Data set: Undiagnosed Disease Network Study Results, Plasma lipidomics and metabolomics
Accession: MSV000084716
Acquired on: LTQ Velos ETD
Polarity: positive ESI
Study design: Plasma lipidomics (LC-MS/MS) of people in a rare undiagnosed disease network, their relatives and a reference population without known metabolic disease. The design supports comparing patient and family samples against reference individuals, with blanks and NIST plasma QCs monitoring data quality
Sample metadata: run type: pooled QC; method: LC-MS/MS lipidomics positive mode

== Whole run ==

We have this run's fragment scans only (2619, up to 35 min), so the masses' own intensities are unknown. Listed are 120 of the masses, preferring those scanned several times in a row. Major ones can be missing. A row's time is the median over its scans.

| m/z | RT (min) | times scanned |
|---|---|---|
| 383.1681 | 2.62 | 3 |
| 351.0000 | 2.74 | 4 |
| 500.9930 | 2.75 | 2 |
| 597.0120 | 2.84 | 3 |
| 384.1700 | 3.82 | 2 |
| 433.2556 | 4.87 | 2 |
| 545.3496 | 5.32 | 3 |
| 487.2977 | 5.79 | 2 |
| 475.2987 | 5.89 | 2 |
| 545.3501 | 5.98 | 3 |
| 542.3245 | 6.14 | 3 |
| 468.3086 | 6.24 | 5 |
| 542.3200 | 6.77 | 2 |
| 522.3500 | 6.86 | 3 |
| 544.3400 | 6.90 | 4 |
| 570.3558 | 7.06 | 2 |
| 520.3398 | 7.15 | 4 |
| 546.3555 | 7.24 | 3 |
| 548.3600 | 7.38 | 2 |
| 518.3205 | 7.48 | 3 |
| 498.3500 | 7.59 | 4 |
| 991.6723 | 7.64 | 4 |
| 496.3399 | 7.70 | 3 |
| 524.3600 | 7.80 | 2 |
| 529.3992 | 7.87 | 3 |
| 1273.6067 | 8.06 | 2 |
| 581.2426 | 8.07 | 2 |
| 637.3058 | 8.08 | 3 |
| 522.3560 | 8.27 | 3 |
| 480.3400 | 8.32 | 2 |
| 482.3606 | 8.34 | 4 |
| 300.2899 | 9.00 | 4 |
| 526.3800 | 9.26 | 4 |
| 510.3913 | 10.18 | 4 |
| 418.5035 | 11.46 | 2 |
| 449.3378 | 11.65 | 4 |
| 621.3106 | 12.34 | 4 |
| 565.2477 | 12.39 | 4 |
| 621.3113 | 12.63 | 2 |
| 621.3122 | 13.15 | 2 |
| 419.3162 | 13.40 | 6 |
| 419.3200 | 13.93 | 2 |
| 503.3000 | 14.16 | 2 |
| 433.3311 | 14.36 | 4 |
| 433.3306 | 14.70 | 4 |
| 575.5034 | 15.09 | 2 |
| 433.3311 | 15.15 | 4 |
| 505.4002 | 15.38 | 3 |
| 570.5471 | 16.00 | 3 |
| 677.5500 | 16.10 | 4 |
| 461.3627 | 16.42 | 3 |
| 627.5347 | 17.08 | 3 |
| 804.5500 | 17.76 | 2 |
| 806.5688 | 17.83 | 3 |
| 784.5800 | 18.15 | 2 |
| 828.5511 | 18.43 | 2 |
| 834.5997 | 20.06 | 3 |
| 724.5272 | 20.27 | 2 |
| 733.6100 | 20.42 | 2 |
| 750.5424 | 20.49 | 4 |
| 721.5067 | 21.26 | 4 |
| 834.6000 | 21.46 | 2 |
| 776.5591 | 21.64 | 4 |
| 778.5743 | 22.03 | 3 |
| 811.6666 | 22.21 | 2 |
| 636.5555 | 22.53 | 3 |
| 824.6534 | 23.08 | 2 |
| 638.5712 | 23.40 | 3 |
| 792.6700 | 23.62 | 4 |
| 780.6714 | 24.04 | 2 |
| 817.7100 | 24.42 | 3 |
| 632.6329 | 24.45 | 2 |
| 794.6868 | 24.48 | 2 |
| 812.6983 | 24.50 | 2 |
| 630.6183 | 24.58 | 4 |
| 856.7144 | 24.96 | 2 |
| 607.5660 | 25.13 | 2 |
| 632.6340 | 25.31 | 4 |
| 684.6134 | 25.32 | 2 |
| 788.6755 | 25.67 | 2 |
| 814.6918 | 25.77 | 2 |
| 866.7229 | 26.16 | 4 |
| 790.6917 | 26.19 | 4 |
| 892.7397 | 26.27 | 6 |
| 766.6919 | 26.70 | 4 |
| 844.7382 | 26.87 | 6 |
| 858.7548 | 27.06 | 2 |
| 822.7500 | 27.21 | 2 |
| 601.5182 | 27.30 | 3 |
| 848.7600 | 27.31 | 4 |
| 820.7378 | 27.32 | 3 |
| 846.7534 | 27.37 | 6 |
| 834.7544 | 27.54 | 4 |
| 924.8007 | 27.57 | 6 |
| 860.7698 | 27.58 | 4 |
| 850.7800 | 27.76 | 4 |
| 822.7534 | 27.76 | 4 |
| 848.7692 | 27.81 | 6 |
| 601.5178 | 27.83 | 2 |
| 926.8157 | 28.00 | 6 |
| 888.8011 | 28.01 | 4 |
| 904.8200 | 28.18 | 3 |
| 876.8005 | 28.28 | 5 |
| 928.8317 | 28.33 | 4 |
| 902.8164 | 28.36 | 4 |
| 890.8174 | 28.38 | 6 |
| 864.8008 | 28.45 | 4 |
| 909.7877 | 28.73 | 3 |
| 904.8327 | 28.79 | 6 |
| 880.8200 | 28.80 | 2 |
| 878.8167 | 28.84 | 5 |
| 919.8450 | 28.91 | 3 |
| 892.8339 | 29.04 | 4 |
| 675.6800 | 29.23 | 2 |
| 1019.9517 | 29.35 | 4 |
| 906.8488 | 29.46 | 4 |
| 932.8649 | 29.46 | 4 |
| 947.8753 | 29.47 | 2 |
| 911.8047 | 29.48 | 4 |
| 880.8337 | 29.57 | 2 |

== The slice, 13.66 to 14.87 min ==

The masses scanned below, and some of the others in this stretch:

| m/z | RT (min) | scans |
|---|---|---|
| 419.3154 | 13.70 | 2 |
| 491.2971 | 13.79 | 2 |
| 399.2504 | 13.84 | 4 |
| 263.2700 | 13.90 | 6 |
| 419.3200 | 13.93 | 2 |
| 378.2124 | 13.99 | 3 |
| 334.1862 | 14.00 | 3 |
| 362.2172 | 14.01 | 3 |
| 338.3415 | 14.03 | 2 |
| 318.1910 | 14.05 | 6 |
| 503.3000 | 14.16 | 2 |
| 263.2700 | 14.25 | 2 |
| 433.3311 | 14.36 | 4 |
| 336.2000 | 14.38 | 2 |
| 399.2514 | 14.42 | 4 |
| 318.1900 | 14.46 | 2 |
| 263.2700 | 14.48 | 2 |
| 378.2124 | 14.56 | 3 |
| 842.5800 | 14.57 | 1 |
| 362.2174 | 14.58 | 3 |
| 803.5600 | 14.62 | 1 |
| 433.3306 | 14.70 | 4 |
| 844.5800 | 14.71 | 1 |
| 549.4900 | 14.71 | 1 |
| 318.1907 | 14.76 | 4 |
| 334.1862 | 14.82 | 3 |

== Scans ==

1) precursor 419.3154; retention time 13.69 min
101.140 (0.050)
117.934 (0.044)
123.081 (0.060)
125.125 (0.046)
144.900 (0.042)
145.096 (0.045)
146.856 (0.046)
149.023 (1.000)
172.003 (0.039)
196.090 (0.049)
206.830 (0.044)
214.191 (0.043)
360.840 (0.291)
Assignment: C26H43O4+; most likely C26H42O4 as [M+H]+. No structure assigned. A better scan would help confirm this.
Assigned peaks:
  123.081 = C8H11O+
  149.023 = C8H5O3+

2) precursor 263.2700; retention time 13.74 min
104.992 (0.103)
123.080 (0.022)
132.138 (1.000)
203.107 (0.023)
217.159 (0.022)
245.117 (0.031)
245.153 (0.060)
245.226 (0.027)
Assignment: Tentative composition C14H35N2O2+.
Assigned peaks:
  132.138 = C7H18NO+ loss of C7H17NO

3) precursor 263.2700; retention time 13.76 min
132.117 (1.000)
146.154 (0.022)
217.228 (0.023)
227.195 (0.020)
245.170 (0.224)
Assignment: Tentative composition C14H35N2O2+. A better scan would help confirm this. Much of the strong signal is not assigned to this ion.

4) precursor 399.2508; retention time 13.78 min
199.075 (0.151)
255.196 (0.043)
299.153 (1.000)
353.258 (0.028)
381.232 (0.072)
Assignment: Composition C18H40O7P+; not identified further. A better scan would help confirm this. Much of the strong signal is not assigned to this ion.

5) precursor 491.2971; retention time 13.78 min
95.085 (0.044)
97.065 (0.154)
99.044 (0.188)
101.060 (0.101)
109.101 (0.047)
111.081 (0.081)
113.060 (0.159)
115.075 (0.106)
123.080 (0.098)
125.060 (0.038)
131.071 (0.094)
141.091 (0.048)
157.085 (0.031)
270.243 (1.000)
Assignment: Small ions: 131.071 C6H11O3+, 123.080 C8H11O+, 115.075 C6H11O2+, 113.060 C6H9O2+, 111.081 C7H11O+, 101.060 C5H9O2+, 99.044 C5H7O2+. Formula candidates: C23H43N2O9+, score 0.23.

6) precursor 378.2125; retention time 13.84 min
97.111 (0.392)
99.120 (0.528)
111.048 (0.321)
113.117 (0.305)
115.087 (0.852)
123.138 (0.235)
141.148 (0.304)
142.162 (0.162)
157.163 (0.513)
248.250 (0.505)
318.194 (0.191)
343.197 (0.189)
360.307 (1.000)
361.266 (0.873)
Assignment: Small ions: 115.087 C5H11N2O+.

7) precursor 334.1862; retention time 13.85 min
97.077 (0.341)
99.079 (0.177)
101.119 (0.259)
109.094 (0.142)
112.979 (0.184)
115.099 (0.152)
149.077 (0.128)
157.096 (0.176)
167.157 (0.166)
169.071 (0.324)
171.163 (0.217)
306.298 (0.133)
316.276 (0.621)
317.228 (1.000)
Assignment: Tentative composition C15H28NO7+. A better scan would help confirm this.

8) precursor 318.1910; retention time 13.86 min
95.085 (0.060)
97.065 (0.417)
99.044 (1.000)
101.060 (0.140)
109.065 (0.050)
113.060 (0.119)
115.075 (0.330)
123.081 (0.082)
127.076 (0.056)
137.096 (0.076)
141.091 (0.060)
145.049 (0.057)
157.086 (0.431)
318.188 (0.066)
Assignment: C15H28NO6+; most likely C15H24O6 as [M+NH4]+. No structure assigned.
Chance of each structure for C15H24O6 [M+NH4]+:
  CC=COC1C(C2COC(C)(C)O2)OC2OC(C)(C)OC21 (0.11)
  none of these (0.89)
Assigned peaks:
  95.085 = C7H11+
  97.065 = C6H9O+
  99.044 = C5H7O2+
  101.060 = C5H9O2+
  109.065 = C7H9O+
  113.060 = C6H9O2+
  115.075 = C6H11O2+
  123.081 = C8H11O+ loss of C7H17NO5
  127.076 = C7H11O2+ loss of C8H17NO4
  137.096 = C9H13O+ loss of C6H15NO5
  141.091 = C8H13O2+ loss of C7H15NO4
  145.049 = C6H9O4+ loss of C9H19NO2
  157.086 = C8H13O3+ loss of C7H15NO3
  318.188 = C15H28NO6+ precursor

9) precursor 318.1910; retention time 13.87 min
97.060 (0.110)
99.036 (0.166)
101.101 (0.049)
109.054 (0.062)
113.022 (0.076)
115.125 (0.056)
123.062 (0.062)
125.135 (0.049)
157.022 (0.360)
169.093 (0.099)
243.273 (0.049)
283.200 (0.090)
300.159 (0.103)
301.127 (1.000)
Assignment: Composition C15H28NO6+; not identified further. A better scan would help confirm this. Much of the strong signal is not assigned to this ion.

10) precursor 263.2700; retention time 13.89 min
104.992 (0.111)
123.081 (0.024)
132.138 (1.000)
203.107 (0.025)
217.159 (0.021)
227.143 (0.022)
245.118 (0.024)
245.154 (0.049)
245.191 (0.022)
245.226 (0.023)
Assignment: Tentative composition C14H35N2O2+.
Assigned peaks:
  132.138 = C7H18NO+ loss of C7H17NO

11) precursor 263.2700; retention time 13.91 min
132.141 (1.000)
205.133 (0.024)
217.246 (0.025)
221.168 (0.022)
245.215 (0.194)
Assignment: Tentative composition C14H35N2O2+. A better scan would help confirm this. Much of the strong signal is not assigned to this ion.

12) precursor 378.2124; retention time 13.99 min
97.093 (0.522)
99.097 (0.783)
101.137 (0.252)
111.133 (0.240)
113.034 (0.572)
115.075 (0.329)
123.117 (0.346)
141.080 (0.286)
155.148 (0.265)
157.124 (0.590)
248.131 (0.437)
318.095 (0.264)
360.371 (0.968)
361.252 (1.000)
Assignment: Small ions: 123.117 C9H15+, 115.075 C6H11O2+, 113.034 C4H5N2O2+.

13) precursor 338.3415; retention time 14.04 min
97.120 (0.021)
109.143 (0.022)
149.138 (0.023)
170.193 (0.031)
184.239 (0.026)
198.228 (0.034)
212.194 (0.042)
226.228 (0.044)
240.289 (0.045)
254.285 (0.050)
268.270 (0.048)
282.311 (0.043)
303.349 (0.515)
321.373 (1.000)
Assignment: Composition C22H44NO+; not identified further. A better scan would help confirm this. Much of the strong signal is not assigned to this ion.

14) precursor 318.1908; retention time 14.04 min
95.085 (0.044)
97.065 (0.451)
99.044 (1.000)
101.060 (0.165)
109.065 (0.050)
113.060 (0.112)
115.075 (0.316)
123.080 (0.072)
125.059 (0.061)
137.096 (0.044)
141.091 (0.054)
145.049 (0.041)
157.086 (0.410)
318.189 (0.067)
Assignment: C15H28NO6+; most likely C15H24O6 as [M+NH4]+. No structure assigned.
Chance of each structure for C15H24O6 [M+NH4]+:
  CC=COC1C(C2COC(C)(C)O2)OC2OC(C)(C)OC21 (0.11)
  none of these (0.89)
Assigned peaks:
  95.085 = C7H11+
  97.065 = C6H9O+
  99.044 = C5H7O2+
  101.060 = C5H9O2+
  109.065 = C7H9O+
  113.060 = C6H9O2+
  115.075 = C6H11O2+
  123.080 = C8H11O+ loss of C7H17NO5
  125.059 = C7H9O2+ loss of C8H19NO4
  137.096 = C9H13O+ loss of C6H15NO5
  141.091 = C8H13O2+ loss of C7H15NO4
  145.049 = C6H9O4+ loss of C9H19NO2
  157.086 = C8H13O3+ loss of C7H15NO3
  318.189 = C15H28NO6+ precursor

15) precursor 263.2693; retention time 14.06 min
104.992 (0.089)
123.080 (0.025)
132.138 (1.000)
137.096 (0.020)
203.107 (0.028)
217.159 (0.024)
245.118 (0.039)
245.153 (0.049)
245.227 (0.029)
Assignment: Tentative composition C14H35N2O2+.
Assigned peaks:
  132.138 = C7H18NO+ loss of C7H17NO

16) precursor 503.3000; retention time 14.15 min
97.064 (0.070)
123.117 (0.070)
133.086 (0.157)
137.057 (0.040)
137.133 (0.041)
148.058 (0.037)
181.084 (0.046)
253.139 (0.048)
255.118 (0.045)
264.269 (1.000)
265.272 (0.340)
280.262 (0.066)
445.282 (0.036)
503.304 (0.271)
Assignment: Small ions: 133.086 C6H13O3+, 123.117 C9H15+. Commonly read as 133.086 (polyethylene glycol unit), though other structures fit.

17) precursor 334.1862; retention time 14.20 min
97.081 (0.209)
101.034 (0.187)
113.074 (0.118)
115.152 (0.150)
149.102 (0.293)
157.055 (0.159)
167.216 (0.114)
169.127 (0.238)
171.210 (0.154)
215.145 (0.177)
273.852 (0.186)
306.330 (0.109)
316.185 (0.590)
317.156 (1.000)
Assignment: Small ions: 101.034 C3H5N2O2+.

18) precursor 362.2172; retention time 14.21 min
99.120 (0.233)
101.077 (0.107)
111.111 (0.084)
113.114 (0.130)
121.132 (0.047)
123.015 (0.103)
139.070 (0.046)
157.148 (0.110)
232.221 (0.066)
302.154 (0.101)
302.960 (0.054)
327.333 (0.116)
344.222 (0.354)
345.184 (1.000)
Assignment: Composition C17H32NO7+; not identified further. A better scan would help confirm this.

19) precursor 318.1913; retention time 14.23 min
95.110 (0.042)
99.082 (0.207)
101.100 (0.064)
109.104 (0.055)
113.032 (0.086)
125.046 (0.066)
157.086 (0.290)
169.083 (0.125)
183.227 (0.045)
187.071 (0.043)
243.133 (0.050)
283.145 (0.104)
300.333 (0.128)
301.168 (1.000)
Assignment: Composition C15H28NO6+; not identified further. A better scan would help confirm this.

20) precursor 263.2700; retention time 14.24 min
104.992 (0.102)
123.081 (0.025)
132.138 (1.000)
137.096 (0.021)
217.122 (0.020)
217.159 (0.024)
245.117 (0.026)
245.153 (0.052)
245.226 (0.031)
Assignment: Tentative composition C14H35N2O2+.
Assigned peaks:
  132.138 = C7H18NO+ loss of C7H17NO

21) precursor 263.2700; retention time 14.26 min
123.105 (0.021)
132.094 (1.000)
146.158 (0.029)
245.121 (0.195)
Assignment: Tentative composition C14H35N2O2+. A better scan would help confirm this.

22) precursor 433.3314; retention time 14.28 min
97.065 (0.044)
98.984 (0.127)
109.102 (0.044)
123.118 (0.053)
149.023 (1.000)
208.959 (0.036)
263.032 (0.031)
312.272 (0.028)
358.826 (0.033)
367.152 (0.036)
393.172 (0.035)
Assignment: Tentative composition C27H45O4+.
Chance of each structure for C27H44O4 [M+H]+:
  2-O-decyl 1-O-nonyl benzene-1,2-dicarboxylate, CCCCCCCCCCOC(=O)c1ccccc1C(=O)OCCCCCCCCC (0.16)
  none of these (0.84)
Assigned peaks:
  97.065 = C6H9O+
  109.102 = C8H13+
  123.118 = C9H15+
  149.023 = C8H5O3+

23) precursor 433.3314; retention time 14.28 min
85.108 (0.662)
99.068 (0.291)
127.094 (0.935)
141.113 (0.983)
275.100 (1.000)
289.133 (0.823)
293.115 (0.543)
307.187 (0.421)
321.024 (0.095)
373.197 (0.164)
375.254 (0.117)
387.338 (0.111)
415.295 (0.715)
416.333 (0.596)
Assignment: Tentative composition C27H45O4+. A better scan would help confirm this. Much of the strong signal is not assigned to this ion.

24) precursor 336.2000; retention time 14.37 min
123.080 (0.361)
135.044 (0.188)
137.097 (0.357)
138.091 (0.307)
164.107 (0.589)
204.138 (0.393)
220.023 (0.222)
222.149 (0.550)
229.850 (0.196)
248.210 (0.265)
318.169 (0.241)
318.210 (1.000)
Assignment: Small ions: 164.107 C10H14NO+, 123.080 C8H11O+.

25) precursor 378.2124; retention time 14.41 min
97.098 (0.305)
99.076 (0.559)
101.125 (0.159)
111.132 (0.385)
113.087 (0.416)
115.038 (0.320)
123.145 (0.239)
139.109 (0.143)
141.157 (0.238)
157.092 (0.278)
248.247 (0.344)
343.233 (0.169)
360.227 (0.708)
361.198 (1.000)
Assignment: Small ions: 115.038 C5H7O3+.

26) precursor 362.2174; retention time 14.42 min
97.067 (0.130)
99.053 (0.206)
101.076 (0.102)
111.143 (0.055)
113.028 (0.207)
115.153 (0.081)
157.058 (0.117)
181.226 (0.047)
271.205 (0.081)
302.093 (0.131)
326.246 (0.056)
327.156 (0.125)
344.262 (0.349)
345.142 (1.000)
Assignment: Composition C17H32NO7+; not identified further. A better scan would help confirm this.

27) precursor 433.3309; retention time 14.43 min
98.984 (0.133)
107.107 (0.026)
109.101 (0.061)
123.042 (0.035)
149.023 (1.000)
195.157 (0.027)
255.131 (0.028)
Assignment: Tentative composition C27H45O4+.
Assigned peaks:
  109.101 = C8H13+
  149.023 = C8H5O3+

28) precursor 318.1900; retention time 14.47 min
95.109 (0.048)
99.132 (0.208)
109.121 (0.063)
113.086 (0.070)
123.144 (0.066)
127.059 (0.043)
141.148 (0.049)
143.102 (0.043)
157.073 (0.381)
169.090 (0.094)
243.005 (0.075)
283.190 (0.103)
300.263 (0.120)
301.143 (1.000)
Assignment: Composition C15H28NO6+; not identified further. A better scan would help confirm this. Much of the strong signal is not assigned to this ion.

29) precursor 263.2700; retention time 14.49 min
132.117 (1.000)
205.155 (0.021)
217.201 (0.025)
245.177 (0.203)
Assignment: Tentative composition C14H35N2O2+. A better scan would help confirm this. Much of the strong signal is not assigned to this ion.

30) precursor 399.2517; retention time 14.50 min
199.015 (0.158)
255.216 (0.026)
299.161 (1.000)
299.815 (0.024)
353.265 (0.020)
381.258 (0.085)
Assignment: Likely Tri(butoxyethyl)phosphate, CCCCOCCOP(=O)(OCCOCCCC)OCCOCCCC (C18H39O7P, [M+H]+). Class: Organic phosphoric acids and derivatives. A better scan would help confirm this.
Chance of each structure for C18H39O7P [M+H]+:
  Tri(butoxyethyl)phosphate, CCCCOCCOP(=O)(OCCOCCCC)OCCOCCCC (0.85)
  none of these (0.15)
Assigned peaks:
  299.161 = C12H28O6P+ (*OP(=O)(OCCOCCCC)OCCOCCCC)

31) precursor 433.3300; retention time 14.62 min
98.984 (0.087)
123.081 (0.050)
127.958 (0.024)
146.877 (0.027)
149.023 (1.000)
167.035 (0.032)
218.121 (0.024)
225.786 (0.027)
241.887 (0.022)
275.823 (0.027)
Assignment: Tentative composition C27H45O4+.
Chance of each structure for C27H44O4 [M+H]+:
  2-O-decyl 1-O-nonyl benzene-1,2-dicarboxylate, CCCCCCCCCCOC(=O)c1ccccc1C(=O)OCCCCCCCCC (0.16)
  none of these (0.84)
Assigned peaks:
  123.081 = C8H11O+
  149.023 = C8H5O3+

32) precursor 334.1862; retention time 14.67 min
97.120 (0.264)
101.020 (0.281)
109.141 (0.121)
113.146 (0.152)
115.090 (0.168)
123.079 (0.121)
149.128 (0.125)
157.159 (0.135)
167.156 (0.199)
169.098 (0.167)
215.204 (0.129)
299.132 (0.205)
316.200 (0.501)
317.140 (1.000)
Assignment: Small ions: 157.159 C10H21O+, 149.128 C6H17N2O2+.

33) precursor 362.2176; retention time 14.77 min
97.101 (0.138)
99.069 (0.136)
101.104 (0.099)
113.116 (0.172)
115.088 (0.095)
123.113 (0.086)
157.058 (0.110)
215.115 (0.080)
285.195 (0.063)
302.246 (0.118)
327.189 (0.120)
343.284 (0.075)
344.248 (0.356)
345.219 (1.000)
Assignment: Composition C17H32NO7+; not identified further. A better scan would help confirm this.

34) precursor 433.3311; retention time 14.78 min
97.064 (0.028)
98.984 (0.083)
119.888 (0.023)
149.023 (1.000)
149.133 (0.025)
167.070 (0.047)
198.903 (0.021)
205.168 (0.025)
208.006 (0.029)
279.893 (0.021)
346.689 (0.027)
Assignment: Tentative composition C27H45O4+. A better scan would help confirm this.
Assigned peaks:
  149.023 = C8H5O3+
  167.070 = C9H11O3+

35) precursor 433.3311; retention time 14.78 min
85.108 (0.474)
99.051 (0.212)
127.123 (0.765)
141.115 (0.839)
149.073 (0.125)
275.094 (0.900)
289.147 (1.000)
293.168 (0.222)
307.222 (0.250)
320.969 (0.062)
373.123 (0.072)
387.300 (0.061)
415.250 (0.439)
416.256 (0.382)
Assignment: Tentative composition C27H45O4+. A better scan would help confirm this. Much of the strong signal is not assigned to this ion.

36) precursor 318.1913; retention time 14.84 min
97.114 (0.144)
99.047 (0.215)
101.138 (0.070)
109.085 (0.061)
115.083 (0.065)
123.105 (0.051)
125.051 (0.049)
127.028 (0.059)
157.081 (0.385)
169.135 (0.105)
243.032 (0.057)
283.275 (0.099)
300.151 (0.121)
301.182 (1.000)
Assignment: Composition C15H28NO6+; not identified further. A better scan would help confirm this. Much of the strong signal is not assigned to this ion.

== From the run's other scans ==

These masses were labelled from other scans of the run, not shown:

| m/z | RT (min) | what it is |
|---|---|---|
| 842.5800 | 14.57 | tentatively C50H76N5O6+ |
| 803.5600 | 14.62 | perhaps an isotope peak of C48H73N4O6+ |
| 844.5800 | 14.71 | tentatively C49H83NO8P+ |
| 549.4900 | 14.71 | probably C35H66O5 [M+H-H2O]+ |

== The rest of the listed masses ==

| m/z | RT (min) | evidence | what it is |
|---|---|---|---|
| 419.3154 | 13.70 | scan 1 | probably C26H42O4 [M+H]+ |
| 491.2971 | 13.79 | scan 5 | unassigned |
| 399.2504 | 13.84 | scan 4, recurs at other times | probably C18H40O7P+ (the spectrum may be mixed) (perhaps background, or a peak's tail) |
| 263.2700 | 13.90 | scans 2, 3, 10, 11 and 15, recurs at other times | tentatively C14H35N2O2+ (perhaps background, or a peak's tail) |
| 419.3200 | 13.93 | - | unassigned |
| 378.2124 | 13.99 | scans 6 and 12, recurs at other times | unassigned (perhaps background, or a peak's tail) |
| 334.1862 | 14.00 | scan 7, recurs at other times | tentatively C15H28NO7+ (perhaps background, or a peak's tail) |
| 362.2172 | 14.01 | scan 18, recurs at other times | probably C17H32NO7+ (perhaps background, or a peak's tail) |
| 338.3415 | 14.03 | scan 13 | probably C22H44NO+ (the spectrum may be mixed) |
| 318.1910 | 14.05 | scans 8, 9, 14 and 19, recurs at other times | probably C15H24O6 [M+NH4]+ (perhaps background, or a peak's tail) |
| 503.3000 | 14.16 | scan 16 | unassigned |
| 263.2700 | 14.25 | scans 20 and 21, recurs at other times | tentatively C14H35N2O2+ (perhaps background, or a peak's tail) |
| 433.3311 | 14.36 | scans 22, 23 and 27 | tentatively C27H45O4+ |
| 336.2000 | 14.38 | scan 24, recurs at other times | unassigned (perhaps background, or a peak's tail) |
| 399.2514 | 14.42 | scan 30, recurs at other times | likely Tri(butoxyethyl)phosphate, C18H39O7P [M+H]+, usually a lab contaminant (perhaps background, or a peak's tail) |
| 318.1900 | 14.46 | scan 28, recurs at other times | probably C15H28NO6+ (the spectrum may be mixed) (perhaps background, or a peak's tail) |
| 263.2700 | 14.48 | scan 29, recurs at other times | tentatively C14H35N2O2+ (the spectrum may be mixed) (perhaps background, or a peak's tail) |
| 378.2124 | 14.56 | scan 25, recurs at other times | unassigned (perhaps background, or a peak's tail) |
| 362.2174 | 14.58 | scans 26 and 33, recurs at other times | probably C17H32NO7+ (perhaps background, or a peak's tail) |
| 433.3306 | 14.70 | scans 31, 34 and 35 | tentatively C27H45O4+ |
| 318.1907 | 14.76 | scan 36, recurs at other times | probably C15H28NO6+ (the spectrum may be mixed) (perhaps background, or a peak's tail) |
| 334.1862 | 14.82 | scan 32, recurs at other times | unassigned (perhaps background, or a peak's tail) |